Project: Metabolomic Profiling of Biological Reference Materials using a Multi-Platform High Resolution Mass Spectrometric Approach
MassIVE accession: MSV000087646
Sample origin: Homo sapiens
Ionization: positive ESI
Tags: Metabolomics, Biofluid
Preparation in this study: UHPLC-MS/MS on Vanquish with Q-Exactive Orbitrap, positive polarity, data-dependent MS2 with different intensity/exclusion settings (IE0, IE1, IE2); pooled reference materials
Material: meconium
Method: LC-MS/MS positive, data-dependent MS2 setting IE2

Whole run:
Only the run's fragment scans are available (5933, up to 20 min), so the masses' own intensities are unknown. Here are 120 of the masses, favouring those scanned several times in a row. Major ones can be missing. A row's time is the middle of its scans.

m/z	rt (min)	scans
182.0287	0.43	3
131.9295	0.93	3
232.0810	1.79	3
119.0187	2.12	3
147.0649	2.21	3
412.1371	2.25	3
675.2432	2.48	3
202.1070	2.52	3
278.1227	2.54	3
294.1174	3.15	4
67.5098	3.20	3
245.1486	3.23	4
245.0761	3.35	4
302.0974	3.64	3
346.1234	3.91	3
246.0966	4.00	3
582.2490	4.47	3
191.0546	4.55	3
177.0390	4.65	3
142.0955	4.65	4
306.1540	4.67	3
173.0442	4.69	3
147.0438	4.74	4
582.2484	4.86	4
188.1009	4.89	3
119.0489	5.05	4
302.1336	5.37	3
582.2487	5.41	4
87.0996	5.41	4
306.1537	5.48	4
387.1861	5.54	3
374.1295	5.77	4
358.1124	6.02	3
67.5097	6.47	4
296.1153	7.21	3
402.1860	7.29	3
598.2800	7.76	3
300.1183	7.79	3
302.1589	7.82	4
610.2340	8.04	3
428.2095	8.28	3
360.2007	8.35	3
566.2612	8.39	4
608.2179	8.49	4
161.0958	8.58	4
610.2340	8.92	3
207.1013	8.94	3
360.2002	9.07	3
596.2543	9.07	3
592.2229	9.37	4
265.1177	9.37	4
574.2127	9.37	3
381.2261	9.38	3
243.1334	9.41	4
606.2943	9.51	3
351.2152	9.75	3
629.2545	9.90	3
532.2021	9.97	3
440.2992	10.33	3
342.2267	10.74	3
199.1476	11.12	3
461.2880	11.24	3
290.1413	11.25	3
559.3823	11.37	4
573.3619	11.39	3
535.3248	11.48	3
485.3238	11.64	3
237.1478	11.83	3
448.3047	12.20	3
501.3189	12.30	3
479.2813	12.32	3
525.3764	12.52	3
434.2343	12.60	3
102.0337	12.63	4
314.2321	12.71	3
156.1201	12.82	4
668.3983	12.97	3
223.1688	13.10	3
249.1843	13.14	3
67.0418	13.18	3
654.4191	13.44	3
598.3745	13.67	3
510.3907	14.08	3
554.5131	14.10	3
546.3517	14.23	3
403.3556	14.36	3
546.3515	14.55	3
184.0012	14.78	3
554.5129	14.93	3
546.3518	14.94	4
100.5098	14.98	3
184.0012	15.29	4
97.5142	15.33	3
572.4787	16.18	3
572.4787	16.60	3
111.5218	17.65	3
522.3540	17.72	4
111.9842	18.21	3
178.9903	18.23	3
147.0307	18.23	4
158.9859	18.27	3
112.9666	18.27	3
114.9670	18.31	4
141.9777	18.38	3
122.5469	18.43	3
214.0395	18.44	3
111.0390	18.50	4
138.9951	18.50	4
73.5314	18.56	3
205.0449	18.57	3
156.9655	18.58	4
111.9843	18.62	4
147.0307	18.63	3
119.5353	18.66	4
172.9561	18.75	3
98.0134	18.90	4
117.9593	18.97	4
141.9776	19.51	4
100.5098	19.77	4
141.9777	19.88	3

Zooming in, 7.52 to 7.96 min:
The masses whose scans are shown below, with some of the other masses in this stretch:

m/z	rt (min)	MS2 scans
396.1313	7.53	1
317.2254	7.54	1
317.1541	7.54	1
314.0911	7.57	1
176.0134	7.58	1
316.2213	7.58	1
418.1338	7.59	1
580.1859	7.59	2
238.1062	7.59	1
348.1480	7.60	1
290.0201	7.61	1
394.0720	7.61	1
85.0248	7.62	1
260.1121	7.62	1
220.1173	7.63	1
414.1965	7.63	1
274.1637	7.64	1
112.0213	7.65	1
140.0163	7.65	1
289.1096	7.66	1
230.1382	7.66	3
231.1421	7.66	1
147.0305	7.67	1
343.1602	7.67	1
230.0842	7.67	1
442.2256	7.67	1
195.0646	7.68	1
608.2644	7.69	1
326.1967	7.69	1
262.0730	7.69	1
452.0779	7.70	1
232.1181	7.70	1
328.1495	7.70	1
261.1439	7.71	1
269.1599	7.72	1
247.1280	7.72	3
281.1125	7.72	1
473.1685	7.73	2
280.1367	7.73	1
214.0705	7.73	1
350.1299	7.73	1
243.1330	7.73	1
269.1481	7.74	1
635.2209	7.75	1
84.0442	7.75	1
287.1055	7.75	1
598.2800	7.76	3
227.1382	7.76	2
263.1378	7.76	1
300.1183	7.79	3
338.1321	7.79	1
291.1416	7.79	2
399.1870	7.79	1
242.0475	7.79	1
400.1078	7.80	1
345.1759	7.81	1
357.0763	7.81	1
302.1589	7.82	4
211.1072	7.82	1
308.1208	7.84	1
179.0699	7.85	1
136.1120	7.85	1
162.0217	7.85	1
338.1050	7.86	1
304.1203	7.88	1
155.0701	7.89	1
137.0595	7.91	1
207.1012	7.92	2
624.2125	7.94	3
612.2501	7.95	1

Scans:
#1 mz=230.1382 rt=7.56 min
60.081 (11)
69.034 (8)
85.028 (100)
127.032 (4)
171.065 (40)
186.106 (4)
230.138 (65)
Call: Fragments are those of a acylcarnitine. Mass fits CAR 4:1, C11H19NO4, as [M+H]+. Double-bond position and branching are not determined.
Assigned peaks: 60.081 C3H10N+ | 69.034 C4H5O+ | 85.028 C4H5O2+ | 171.065 C8H11O4+ | 230.138 C11H20NO4+ (precursor)

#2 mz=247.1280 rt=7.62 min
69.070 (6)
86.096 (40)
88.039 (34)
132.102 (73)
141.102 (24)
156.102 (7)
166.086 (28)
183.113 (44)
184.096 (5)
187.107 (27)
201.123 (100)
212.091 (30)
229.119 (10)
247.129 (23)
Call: Level 3: C10H18N2O5 | [M+H]+ | aspartylleucine or isomer | CC(C)CC(NC(=O)C(N)CC(=O)O)C(=O)O.
Assigned peaks: 69.070 C5H9+ | 86.096 C5H12N+ | 88.039 C3H6NO2+ | 132.102 C6H14NO2+ | 141.102 C7H13N2O+ | 156.102 C8H14NO2+ | 166.086 C9H12NO2+ | 183.113 C9H15N2O2+ | 184.096 C9H14NO3+ | 187.107 C8H15N2O3+ | 201.123 C9H17N2O3+ | 212.091 C10H14NO4+ | 229.119 C10H17N2O4+ | 247.129 C10H19N2O5+ (precursor)

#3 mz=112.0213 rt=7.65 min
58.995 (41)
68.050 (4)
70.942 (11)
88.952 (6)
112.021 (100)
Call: Ion formula C5H6NS+; adduct and structure open.
Assigned peaks: 58.995 C2H3S+ | 68.050 C4H6N+ | 112.021 C5H6NS+ (precursor)

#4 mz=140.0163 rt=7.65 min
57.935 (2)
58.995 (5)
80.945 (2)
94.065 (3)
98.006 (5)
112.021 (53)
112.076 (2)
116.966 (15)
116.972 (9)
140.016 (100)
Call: Ion formula C6H6NOS+; adduct and structure open. Likely class: Azoles.
Assigned peaks: 58.995 C2H3S+ | 98.006 C4H4NS+ | 112.021 C5H6NS+ | 140.016 C6H6NOS+ (precursor)

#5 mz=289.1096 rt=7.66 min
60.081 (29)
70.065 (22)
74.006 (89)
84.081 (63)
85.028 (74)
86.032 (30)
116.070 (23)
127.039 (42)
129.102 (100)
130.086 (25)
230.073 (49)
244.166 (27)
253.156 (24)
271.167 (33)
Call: By mass alone: 127.039 C6H7O3+, 85.028 C4H5O2+, 84.081 C5H10N+, 70.065 C4H8N+, 60.081 C3H10N+. Often a marker: 85.028 (the acylcarnitine marker), 84.081 (lysine or pipecolate immonium), 70.065 (proline immonium); isomers are possible. No confident formula. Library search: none.

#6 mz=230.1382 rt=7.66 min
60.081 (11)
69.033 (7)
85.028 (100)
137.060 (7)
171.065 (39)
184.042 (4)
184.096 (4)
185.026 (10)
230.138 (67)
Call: [M+H]+ of CAR 4:1, C11H19NO4 (rule-based lipid annotation).
Assigned peaks: 60.081 C3H10N+ | 69.033 C4H5O+ | 85.028 C4H5O2+ | 137.060 C8H9O2+ | 171.065 C8H11O4+ | 230.138 C11H20NO4+ (precursor)

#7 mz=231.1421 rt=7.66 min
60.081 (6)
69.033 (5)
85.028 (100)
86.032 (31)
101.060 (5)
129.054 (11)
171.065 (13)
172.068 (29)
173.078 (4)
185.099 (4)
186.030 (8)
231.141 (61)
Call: Ion formula C11H20NO4+; adduct and structure open. What was isolated is the M+1 isotope of that ion.

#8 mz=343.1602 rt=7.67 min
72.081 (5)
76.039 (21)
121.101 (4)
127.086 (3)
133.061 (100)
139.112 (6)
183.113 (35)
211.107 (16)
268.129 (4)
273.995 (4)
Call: C14H23N4O6+; most likely C14H22N4O6 as [M+H]+. No structure assigned. Likely class: Polypeptides.
Assigned peaks: 72.081 C4H10N+ | 76.039 C2H6NO2+ | 121.101 C9H13+ | 133.061 C4H9N2O3+ | 139.112 C9H15O+ | 183.113 C9H15N2O2+ | 211.107 C10H15N2O3+ | 268.129 C12H18N3O4+

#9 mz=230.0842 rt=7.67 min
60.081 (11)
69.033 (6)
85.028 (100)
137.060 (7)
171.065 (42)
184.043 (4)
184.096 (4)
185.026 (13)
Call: Tentative composition C10H16NO3S+. Another ion of the same compound would help confirm this.
Assigned peaks: 60.081 C3H10N+ | 69.033 C4H5O+ | 85.028 C4H5O2+ | 137.060 C8H9O2+ | 185.026 C8H9O3S+

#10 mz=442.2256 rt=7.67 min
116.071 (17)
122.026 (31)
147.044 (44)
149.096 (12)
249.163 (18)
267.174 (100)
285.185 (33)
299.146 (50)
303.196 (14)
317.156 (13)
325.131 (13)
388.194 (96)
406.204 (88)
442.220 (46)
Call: C22H36NO6S+; most likely C22H35NO6S as [M+H]+. No structure assigned.
Assigned peaks: 116.071 C5H10NO2+ | 122.026 C3H8NO2S+ | 147.044 C9H7O2+ | 149.096 C10H13O+ | 249.163 C19H21+ | 267.174 C19H23O+ | 285.185 C19H25O2+ | 299.146 C19H23OS+ | 303.196 C19H27O3+ | 317.156 C19H25O2S+ | 388.194 C22H30NO3S+ | 406.204 C22H32NO4S+

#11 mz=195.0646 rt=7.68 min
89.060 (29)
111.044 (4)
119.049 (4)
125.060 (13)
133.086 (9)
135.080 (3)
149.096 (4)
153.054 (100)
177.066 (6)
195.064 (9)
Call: [M+H]+ of C10H10O4; a weak lead is Vanillin acetate, COc1cc(C=O)ccc1OC(C)=O or something close to it.
Ranked candidates for C10H10O4 [M+H]+: Vanillin acetate, COc1cc(C=O)ccc1OC(C)=O, p=18% | (5-formyl-2-methoxyphenyl) acetate, COc1ccc(C=O)cc1OC(C)=O, p=7% | not listed, p=75%
Assigned peaks: 111.044 C6H7O2+ | 119.049 C8H7O+ | 125.060 C7H9O2+ | 153.054 C8H9O3+ | 195.064 C10H11O4+ (precursor)

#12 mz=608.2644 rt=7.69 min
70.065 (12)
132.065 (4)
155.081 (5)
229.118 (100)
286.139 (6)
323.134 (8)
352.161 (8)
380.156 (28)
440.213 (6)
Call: By mass alone: 70.065 C4H8N+. Candidate ion formulas, none certain: C25H42N3O14+, score 0.13. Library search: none.

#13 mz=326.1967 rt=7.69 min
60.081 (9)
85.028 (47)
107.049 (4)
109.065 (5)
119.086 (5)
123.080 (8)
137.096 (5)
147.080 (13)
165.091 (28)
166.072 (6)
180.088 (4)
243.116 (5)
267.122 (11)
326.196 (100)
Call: Level 3: CAR 10:3;O | C17H27NO5 | [M+H]+.
Assigned peaks: 60.081 C3H10N+ | 85.028 C4H5O2+ | 107.049 C7H7O+ | 109.065 C7H9O+ | 119.086 C9H11+ | 123.080 C8H11O+ | 137.096 C9H13O+ | 147.080 C10H11O+ | 165.091 C10H13O2+ | 267.122 C14H19O5+ | 326.196 C17H28NO5+ (precursor)

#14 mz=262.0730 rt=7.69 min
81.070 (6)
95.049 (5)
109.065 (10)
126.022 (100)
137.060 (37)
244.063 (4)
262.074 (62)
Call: Ion formula C10H16NO5S+; adduct and structure open.
Assigned peaks: 81.070 C6H9+ | 95.049 C6H7O+ | 109.065 C7H9O+ | 126.022 C2H8NO3S+ | 137.060 C8H9O2+ | 244.063 C10H14NO4S+ | 262.074 C10H16NO5S+ (precursor)

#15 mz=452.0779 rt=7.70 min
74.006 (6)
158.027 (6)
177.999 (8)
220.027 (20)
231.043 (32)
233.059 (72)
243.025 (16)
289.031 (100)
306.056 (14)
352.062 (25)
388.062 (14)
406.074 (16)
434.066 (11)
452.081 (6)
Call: Neutral losses: H2O to 434.066, CH2O2 to 406.074, CH2O2 + H2O to 388.062. Candidate ion formulas, none certain: C15H22N3O9S2+, score 0.89; C23H18NO7S+, score 0.09. If right, neutral C15H21N3O9S2, [M+H]+. Assuming C15H22N3O9S2+: assigned product ions: 434.066 C15H20N3O8S2+, 406.074 C14H20N3O7S2+, 388.062 C14H18N3O6S2+, 352.062 C11H18N3O6S2+, 233.059 C8H13N2O4S+, 231.043 C8H11N2O4S+, 220.027 C7H10NO5S+, 158.027 C6H8NO2S+, 74.006 C2H4NS+. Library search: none.

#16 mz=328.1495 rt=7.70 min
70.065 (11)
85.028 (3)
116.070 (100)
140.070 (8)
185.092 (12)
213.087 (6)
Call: C14H22N3O6+; most likely C14H21N3O6 as [M+H]+. No structure assigned.
Ranked candidates: CC(O)C(NC(=O)C1CCC(=O)N1)C(=O)N1CCCC1C(=O)O as [M+H]+ (in silico), p=16% | Glu-Thr-Pro, CC(O)C(NC(=O)C(N)CCC(=O)O)C(=O)N1CCCC1C(=O)O as [M+H-H2O]+, p=5% | not listed, p=79%
Assigned peaks: 70.065 C4H8N+ | 116.070 C5H10NO2+ | 140.070 C7H10NO2+ | 185.092 C8H13N2O3+ | 213.087 C9H13N2O4+

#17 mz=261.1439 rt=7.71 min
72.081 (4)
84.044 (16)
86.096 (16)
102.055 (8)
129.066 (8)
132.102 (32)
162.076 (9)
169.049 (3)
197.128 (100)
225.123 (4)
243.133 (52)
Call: C11H21N2O5+; most likely C11H20N2O5 as [M+H]+. No structure assigned. Likely class: Carboxylic acids and derivatives.
Ranked candidates for C11H20N2O5 [M+H]+: Glu-Leu, CC(C)CC(NC(=O)C(N)CCC(=O)O)C(=O)O, p=34% | glutamylisoleucine, CCC(C)C(NC(=O)C(N)CCC(=O)O)C(=O)O, p=5% | not listed, p=61%
Assigned peaks: 84.044 C4H6NO+ | 86.096 C5H12N+ | 102.055 C4H8NO2+ | 129.066 C5H9N2O2+ | 132.102 C6H14NO2+ | 162.076 C6H12NO4+ | 197.128 C10H17N2O2+ | 225.123 C11H17N2O3+ | 243.133 C11H19N2O4+

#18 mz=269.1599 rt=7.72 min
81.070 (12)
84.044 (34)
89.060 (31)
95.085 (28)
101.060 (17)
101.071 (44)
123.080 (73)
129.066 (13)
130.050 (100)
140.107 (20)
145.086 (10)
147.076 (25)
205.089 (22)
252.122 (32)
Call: By mass alone: 147.076 C5H11N2O3+, 140.107 C8H14NO+, 130.050 C5H8NO3+, 129.066 C5H9N2O2+, 101.071 C4H9N2O+, 89.060 C4H9O2+, 84.044 C4H6NO+. Often a marker: 89.060 (polyethylene glycol unit), 84.044 (glutamate or glutamine fragment); isomers are possible. No confident formula. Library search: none.

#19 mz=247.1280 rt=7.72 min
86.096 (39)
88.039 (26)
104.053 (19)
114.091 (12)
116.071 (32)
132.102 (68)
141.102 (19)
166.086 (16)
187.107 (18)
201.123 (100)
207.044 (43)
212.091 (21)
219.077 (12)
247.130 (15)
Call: [M+H]+ of C10H18N2O5; a weak lead is aspartylleucine, CC(C)CC(NC(=O)C(N)CC(=O)O)C(=O)O or something close to it. Likely class: Carboxylic acids and derivatives.
Assigned peaks: 86.096 C5H12N+ | 88.039 C3H6NO2+ | 114.091 C6H12NO+ | 116.071 C5H10NO2+ | 132.102 C6H14NO2+ | 141.102 C7H13N2O+ | 166.086 C9H12NO2+ | 187.107 C8H15N2O3+ | 201.123 C9H17N2O3+ | 212.091 C10H14NO4+ | 247.130 C10H19N2O5+ (precursor)

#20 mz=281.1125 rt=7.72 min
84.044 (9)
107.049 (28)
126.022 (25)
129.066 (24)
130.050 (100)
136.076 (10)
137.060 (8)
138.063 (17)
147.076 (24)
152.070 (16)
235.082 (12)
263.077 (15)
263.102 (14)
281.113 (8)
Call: C13H17N2O5+; most likely C13H16N2O5 as [M+H]+. No structure assigned. Likely class: Carboxylic acids and derivatives.
Ranked candidates for C13H16N2O5 [M+H]+: 3-hydroxyphenylacetoylglutamine, NC(=O)CCC(NC(=O)Cc1cccc(O)c1)C(=O)O, p=18% | NC(=O)CCC(NC(=O)Cc1ccc(O)cc1)C(=O)O (in silico), p=17% | not listed, p=65%
Assigned peaks: 84.044 C4H6NO+ | 107.049 C7H7O+ | 129.066 C5H9N2O2+ | 130.050 C5H8NO3+ | 136.076 C8H10NO+ | 137.060 C8H9O2+ | 147.076 C5H11N2O3+ | 152.070 C8H10NO2+ | 263.102 C13H15N2O4+ | 281.113 C13H17N2O5+ (precursor)

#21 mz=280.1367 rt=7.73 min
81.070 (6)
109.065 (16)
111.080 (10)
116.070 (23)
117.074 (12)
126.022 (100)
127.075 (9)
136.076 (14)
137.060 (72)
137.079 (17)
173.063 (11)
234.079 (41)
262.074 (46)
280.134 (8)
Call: Tentative composition C14H19N2O4+. What was isolated is the M+1 isotope of that ion.

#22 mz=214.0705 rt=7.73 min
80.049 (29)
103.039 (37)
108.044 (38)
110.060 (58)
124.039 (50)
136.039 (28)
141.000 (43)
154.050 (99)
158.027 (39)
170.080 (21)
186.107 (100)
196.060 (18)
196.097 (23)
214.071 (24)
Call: Ion formula C9H12NO5+; adduct and structure open.
Assigned peaks: 80.049 C5H6N+ | 103.039 C4H7O3+ | 108.044 C6H6NO+ | 110.060 C6H8NO+ | 124.039 C6H6NO2+ | 136.039 C7H6NO2+ | 154.050 C7H8NO3+ | 170.080 C8H12NO3+ | 196.060 C9H10NO4+ | 214.071 C9H12NO5+ (precursor)

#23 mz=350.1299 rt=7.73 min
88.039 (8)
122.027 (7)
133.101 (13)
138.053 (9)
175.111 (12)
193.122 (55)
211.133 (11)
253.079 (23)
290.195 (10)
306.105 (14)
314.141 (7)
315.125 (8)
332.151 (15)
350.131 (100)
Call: By mass alone: 133.101 C10H13+, 88.039 C3H6NO2+. No confident formula. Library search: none.

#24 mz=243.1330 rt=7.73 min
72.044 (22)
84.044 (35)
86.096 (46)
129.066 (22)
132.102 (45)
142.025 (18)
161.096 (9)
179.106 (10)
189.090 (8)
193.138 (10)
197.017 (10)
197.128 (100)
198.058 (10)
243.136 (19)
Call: Elutes with scan 17, and together they fit one molecule, C11H20N2O5, as [M+H]+ there and [M+H-H2O]+ here. That would make the ion C11H19N2O4+.
Assigned peaks: 72.044 C3H6NO+ | 84.044 C4H6NO+ | 86.096 C5H12N+ | 129.066 C5H9N2O2+ | 132.102 C6H14NO2+ | 142.025 C6H6O4+• | 197.128 C10H17N2O2+ | 243.136 C11H19N2O4+ (precursor)

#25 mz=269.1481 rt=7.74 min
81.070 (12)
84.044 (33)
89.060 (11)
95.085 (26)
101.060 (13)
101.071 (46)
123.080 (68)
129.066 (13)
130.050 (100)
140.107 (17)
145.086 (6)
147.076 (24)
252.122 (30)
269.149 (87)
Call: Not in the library, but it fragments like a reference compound (CCCCC=CC(=O)NC(CCC(N)=O)C(=O)O) offset by +12.0000 = +C. (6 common, 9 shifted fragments) Formula C13H20N2O4, [M+H]+. The link is tentative.
Assigned peaks: 81.070 C6H9+ | 84.044 C4H6NO+ | 95.085 C7H11+ | 101.071 C4H9N2O+ | 123.080 C8H11O+ | 129.066 C5H9N2O2+ | 130.050 C5H8NO3+ | 140.107 C8H14NO+ | 147.076 C5H11N2O3+ | 252.122 C13H18NO4+ | 269.149 C13H21N2O4+ (precursor)

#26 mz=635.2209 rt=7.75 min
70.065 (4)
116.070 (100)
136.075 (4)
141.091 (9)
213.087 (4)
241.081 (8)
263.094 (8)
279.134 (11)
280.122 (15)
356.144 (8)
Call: By mass alone: 141.091 C8H13O2+, 116.070 C5H10NO2+. No confident formula. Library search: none.

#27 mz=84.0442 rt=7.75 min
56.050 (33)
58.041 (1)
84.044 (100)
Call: Ion formula C4H6NO+; adduct and structure open. Possibly formed in the source.
Assigned peaks: 56.050 C3H6N+ | 84.044 C4H6NO+ (precursor)

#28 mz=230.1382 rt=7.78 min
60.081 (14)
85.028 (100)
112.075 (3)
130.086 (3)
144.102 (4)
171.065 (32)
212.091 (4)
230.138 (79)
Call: CAR 4:1, C11H19NO4, [M+H]+; acylcarnitine by its class-specific fragments.
Assigned peaks: 60.081 C3H10N+ | 85.028 C4H5O2+ | 171.065 C8H11O4+ | 230.138 C11H20NO4+ (precursor)

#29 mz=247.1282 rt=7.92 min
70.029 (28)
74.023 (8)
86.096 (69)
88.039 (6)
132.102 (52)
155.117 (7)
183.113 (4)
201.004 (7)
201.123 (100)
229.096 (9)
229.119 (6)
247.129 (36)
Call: C10H19N2O5+; most likely C10H18N2O5 as [M+H]+. No structure assigned.
Ranked candidates for C10H18N2O5 [M+H]+: beta-Aspartylleucine, CC(C)CC(NC(=O)CC(N)C(=O)O)C(=O)O, p=43% | Asp-Ile, CCC(C)C(NC(=O)C(N)CC(=O)O)C(=O)O, p=3% | not listed, p=54%
Assigned peaks: 70.029 C3H4NO+ | 74.023 C2H4NO2+ | 86.096 C5H12N+ | 88.039 C3H6NO2+ | 132.102 C6H14NO2+ | 155.117 C8H15N2O+ | 183.113 C9H15N2O2+ | 201.123 C9H17N2O3+ | 229.119 C10H17N2O4+ | 247.129 C10H19N2O5+ (precursor)

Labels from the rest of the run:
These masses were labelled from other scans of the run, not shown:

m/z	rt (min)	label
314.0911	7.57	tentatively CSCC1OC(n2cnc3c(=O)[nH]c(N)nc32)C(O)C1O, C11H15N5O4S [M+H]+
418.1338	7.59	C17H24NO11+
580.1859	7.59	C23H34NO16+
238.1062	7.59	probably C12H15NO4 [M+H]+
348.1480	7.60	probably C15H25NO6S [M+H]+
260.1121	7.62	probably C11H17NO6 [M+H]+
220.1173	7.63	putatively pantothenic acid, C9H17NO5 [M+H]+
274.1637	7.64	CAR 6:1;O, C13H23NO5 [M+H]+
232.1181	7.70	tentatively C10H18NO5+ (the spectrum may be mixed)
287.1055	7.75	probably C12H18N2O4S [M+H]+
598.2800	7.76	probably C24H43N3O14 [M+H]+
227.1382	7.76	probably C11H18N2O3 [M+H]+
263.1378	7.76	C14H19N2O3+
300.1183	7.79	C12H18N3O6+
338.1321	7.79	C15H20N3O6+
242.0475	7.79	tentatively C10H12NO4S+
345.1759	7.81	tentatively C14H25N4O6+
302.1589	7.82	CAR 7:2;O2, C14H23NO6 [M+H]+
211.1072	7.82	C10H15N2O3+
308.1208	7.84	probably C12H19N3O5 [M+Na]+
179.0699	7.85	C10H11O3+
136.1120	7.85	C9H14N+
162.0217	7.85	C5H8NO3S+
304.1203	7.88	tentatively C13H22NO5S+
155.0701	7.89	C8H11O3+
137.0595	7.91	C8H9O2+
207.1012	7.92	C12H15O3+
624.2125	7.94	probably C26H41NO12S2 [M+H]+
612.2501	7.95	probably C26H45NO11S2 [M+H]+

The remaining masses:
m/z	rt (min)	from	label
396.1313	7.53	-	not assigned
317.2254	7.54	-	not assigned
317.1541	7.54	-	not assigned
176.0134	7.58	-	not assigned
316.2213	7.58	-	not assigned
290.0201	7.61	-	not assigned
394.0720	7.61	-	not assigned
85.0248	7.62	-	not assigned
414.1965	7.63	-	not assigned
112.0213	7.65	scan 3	C5H6NS+
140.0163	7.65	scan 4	C6H6NOS+
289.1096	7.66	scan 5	not assigned
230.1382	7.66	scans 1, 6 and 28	CAR 4:1, C11H19NO4 [M+H]+
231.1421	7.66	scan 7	perhaps an isotope peak of C11H20NO4+
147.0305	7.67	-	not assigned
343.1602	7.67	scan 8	probably C14H22N4O6 [M+H]+
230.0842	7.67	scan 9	tentatively C10H16NO3S+
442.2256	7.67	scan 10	probably C22H35NO6S [M+H]+
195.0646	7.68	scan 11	tentatively Vanillin acetate or an isomer, C10H10O4 [M+H]+
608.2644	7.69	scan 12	not assigned
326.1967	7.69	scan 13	CAR 10:3;O, C17H27NO5 [M+H]+
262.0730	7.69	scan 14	C10H16NO5S+
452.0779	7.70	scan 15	not assigned
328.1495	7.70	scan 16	probably C14H21N3O6 [M+H]+
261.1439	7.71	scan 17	probably C11H20N2O5 [M+H]+
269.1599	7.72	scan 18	not assigned
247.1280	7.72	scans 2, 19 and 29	tentatively aspartylleucine or an isomer, C10H18N2O5 [M+H]+
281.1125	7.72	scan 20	probably C13H16N2O5 [M+H]+
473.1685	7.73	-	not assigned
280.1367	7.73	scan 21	perhaps an isotope peak of C14H19N2O4+
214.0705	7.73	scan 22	C9H12NO5+
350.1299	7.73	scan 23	not assigned
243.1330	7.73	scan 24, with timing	probably [M+H-H2O]+ of the molecule that gives 261.1439 (C11H20N2O5)
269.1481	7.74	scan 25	probably C13H20N2O4 [M+H]+
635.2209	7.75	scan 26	not assigned
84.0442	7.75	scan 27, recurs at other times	probably C4H6NO+ (perhaps background, or a peak's tail)
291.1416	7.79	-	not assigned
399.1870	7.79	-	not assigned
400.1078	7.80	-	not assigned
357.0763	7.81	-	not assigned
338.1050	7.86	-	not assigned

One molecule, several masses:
- At 7.71 min, 2 masses probably come from one molecule, C11H20N2O5: 261.1439 [M+H]+ and 243.1330 [M+H-H2O]+.